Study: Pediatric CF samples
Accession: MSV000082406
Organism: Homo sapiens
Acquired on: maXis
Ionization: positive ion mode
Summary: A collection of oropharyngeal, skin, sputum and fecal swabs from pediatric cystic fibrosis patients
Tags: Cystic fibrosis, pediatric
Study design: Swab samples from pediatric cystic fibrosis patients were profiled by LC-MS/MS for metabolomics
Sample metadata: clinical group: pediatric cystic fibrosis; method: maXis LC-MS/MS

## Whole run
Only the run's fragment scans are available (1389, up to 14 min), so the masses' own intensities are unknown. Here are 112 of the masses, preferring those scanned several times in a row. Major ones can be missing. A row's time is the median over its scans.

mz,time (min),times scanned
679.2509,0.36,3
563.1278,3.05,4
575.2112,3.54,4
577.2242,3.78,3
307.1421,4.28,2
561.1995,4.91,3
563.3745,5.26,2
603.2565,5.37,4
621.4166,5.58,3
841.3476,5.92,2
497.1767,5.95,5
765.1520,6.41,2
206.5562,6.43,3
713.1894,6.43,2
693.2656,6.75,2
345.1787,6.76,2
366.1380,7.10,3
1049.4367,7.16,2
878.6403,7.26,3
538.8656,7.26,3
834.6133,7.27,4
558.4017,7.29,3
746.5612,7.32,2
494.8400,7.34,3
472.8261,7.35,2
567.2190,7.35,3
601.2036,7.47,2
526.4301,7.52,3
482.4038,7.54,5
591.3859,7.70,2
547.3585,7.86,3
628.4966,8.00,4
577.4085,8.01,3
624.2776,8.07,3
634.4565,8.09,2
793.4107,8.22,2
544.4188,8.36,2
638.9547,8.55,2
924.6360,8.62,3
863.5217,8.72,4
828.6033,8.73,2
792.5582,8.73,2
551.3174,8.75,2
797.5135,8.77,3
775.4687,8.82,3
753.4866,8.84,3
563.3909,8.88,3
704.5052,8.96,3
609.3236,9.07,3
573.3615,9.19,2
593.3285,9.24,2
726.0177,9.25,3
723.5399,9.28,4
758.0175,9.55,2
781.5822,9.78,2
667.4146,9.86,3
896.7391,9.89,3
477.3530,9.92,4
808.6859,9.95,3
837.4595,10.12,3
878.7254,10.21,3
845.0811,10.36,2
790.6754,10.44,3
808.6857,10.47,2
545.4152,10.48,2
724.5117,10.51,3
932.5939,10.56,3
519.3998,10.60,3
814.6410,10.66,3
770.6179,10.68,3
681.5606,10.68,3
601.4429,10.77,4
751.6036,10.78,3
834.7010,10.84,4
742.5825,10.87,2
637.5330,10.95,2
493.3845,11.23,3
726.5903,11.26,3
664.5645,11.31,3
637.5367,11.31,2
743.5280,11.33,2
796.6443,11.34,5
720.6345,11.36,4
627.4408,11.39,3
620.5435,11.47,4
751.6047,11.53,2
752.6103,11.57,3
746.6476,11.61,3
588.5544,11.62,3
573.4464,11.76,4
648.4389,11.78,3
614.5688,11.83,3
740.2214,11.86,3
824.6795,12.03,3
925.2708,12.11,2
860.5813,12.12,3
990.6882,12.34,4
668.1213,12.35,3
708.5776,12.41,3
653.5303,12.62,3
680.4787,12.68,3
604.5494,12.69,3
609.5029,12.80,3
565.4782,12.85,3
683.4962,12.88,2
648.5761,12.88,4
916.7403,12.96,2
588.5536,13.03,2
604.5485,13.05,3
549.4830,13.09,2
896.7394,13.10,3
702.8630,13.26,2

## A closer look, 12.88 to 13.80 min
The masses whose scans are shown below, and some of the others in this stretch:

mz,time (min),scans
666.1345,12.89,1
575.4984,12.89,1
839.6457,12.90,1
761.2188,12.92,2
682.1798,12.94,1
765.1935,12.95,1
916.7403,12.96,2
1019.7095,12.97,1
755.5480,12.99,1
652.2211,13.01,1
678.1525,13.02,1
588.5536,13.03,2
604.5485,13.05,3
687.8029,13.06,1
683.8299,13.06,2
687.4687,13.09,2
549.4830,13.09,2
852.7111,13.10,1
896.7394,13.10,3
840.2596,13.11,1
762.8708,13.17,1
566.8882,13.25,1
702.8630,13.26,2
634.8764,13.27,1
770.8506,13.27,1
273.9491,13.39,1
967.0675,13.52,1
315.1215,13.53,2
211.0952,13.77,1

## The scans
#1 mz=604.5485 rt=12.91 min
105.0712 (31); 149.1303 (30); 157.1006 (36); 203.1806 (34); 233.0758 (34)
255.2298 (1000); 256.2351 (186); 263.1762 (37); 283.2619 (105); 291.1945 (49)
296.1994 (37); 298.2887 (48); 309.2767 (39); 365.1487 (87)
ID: Candidate ion formulas, none certain: C35H74NO6+, score 0.47. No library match.

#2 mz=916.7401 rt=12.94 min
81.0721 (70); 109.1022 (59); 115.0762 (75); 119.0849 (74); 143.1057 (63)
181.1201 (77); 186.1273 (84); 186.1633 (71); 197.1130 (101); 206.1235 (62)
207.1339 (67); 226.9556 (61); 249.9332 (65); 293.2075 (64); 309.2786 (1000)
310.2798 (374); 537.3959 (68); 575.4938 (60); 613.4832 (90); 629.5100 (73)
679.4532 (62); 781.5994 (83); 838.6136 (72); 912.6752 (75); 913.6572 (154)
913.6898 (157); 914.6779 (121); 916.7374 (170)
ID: Tentative composition C59H98NO6+.
Peak formulas, by exact mass: m/z 916.7374 C59H98NO6+ (precursor); m/z 629.5100 C40H69O5+; m/z 309.2786 C20H37O2+; m/z 186.1273 C13H16N+; m/z 143.1057 C8H15O2+; m/z 119.0849 C9H11+

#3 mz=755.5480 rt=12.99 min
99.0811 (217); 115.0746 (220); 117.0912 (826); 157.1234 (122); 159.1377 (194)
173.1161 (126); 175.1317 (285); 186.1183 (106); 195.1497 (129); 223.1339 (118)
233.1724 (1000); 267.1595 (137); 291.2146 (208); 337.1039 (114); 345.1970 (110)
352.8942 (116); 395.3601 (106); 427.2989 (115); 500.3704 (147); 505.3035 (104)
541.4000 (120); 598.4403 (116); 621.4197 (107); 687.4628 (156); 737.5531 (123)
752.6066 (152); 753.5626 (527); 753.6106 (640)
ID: Tentative composition C39H79O13+.

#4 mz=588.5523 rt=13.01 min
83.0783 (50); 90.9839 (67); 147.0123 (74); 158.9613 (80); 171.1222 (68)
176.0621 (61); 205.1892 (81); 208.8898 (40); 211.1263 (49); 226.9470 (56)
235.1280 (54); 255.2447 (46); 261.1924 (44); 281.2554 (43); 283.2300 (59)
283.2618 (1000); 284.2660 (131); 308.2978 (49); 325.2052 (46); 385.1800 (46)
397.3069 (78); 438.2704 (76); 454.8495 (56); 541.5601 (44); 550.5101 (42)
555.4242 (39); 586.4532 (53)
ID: Ion C35H74NO5+, likely [M+NH4]+ of C35H70O5; structure open. This scan alone may not settle the call. (p = 0.83).
Chance of each structure for C35H70O5 [M+NH4]+: 2-[2-(2-tridecoxyethoxy)ethoxy]ethyl hexadecanoate, CCCCCCCCCCCCCCCC(=O)OCCOCCOCCOCCCCCCCCCCCCC: 0.42; something else: 0.58
Peak formulas, by exact mass: m/z 283.2618 C18H35O2+

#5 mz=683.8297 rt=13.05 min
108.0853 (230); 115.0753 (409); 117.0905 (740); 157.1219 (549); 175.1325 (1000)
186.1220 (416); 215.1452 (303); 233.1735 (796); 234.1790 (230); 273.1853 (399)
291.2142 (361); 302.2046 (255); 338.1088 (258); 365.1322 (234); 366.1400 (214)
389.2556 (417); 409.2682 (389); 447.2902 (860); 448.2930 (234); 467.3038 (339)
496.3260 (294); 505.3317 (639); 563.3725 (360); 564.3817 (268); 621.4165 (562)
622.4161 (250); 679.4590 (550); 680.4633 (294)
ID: Low-mass fragments fit 157.1219 C9H17O2+, 115.0753 C6H11O2+. No confident formula. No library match.

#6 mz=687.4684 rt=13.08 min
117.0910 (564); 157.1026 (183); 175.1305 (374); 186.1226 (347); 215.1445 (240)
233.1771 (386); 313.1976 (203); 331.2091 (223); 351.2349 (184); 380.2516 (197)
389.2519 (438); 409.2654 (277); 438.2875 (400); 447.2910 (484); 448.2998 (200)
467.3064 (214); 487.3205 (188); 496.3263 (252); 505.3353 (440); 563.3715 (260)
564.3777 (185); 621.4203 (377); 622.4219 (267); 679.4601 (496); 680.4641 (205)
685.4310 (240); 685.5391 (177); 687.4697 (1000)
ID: Low-mass fragments fit 117.0910 C6H13O2+. No confident formula. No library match.

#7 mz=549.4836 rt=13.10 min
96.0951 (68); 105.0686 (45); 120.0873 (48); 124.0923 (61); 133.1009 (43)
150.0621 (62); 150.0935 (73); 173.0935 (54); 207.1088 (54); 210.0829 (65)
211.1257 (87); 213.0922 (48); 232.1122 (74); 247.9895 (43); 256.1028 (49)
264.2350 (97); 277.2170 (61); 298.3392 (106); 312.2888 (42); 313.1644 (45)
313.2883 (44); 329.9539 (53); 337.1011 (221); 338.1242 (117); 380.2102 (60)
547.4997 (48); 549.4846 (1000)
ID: Tentative composition C33H66NaO4+. This ion alone may not settle the call.

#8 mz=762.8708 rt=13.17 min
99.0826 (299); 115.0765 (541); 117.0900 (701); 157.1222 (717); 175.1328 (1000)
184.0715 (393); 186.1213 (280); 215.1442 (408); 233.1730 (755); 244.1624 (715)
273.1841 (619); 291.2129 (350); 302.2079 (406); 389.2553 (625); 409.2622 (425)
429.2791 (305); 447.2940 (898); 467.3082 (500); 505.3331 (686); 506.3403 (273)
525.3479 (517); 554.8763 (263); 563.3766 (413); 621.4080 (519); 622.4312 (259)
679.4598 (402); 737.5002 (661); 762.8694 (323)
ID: Low-mass fragments fit 157.1222 C9H17O2+. No confident formula. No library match.

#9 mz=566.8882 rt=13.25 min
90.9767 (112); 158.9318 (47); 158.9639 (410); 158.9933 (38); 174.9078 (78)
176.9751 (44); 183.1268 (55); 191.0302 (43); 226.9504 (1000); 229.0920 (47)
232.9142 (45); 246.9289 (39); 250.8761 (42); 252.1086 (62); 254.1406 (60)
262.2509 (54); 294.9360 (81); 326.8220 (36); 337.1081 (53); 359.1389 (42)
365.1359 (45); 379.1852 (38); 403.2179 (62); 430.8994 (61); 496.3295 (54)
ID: Likely salt cluster ion. (p = 0.80)

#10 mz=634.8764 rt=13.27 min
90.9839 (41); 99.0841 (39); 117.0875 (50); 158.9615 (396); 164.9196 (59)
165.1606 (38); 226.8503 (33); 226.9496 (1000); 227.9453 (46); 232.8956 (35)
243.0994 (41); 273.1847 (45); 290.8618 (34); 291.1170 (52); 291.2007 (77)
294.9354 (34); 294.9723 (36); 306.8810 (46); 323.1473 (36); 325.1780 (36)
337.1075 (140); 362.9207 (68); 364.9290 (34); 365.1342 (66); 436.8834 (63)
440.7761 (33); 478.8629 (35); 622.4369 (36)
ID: Likely salt cluster ion. This scan alone may not settle the call. (p = 0.78)

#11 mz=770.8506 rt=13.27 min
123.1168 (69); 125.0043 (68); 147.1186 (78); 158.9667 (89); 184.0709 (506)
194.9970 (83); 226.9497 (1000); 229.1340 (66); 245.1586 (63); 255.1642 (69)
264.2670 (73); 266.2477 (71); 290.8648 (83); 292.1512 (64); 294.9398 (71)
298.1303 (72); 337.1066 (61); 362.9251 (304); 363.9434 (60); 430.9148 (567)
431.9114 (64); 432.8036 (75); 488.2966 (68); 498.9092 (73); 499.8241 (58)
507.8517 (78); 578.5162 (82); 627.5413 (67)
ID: Likely salt cluster ion. This scan alone may not settle the call. (p = 0.88)

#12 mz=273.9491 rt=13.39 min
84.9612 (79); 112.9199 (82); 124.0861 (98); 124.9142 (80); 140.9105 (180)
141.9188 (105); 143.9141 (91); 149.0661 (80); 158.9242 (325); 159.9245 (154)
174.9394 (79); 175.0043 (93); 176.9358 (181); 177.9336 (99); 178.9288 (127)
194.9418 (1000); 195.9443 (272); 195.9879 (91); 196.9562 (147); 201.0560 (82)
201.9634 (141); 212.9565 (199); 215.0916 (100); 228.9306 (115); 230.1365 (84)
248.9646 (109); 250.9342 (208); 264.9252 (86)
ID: Likely inorganic or metal-containing ion. (p = 0.65)

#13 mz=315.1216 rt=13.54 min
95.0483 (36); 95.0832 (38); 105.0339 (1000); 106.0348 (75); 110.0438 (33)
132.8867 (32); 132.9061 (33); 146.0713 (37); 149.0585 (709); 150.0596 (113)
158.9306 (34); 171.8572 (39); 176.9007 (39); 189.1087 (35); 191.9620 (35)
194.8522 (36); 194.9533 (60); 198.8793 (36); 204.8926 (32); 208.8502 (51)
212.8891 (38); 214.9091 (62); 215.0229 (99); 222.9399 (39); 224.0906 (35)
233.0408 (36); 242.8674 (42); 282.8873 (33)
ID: Tentatively Diethylene glycol dibenzoate, O=C(OCCOCCOC(=O)c1ccccc1)c1ccccc1 (C18H18O5, [M+H]+). (p = 0.52). Likely class: Benzene and substituted derivatives.
Chance of each structure for C18H18O5 [M+H]+: Diethylene glycol dibenzoate, O=C(OCCOCCOC(=O)c1ccccc1)c1ccccc1: 0.52; 2-[2-(2-benzoyloxyethoxy)ethyl]benzoic acid, O=C(OCCOCCc1ccccc1C(=O)O)c1ccccc1: 0.08; something else: 0.40
Peak formulas, by exact mass: m/z 149.0585 C9H9O2+; m/z 105.0339 C7H5O+

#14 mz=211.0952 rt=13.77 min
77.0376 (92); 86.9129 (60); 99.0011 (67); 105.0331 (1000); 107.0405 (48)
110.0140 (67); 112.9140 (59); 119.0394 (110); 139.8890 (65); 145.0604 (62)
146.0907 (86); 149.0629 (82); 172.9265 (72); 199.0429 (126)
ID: Tentative composition C11H15O4+. The call may need more than this one scan. (p = 0.64).
Chance of each structure for C11H14O4 [M+H]+: 2-(2-Hydroxyethoxy)ethyl benzoate, O=C(OCCOCCO)c1ccccc1: 0.40; something else: 0.60
Peak formulas, by exact mass: m/z 105.0331 C7H5O+; m/z 77.0376 C6H5+

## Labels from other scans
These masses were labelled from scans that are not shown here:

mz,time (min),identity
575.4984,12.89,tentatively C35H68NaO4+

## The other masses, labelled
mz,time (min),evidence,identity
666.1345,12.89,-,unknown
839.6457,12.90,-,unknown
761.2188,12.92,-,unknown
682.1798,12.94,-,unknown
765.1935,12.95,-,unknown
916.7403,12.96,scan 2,tentatively C59H98NO6+
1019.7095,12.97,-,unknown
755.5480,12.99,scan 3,tentatively C39H79O13+
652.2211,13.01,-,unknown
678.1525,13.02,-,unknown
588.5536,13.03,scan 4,probably C35H70O5 [M+NH4]+
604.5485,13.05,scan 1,unknown
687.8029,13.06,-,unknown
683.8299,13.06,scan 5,unknown
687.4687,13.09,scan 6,unknown
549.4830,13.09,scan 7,tentatively C33H66NaO4+
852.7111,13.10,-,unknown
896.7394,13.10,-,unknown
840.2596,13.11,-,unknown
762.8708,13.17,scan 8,unknown
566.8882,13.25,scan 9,probably a salt cluster ion
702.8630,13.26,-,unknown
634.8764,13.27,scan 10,probably a salt cluster ion
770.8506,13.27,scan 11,probably a salt cluster ion
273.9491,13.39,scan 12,probably an inorganic or metal-containing ion
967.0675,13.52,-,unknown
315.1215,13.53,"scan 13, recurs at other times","tentatively Diethylene glycol dibenzoate, C18H18O5 [M+H]+, usually a lab contaminant (perhaps background, or a peak's tail)"
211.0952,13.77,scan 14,tentatively C11H15O4+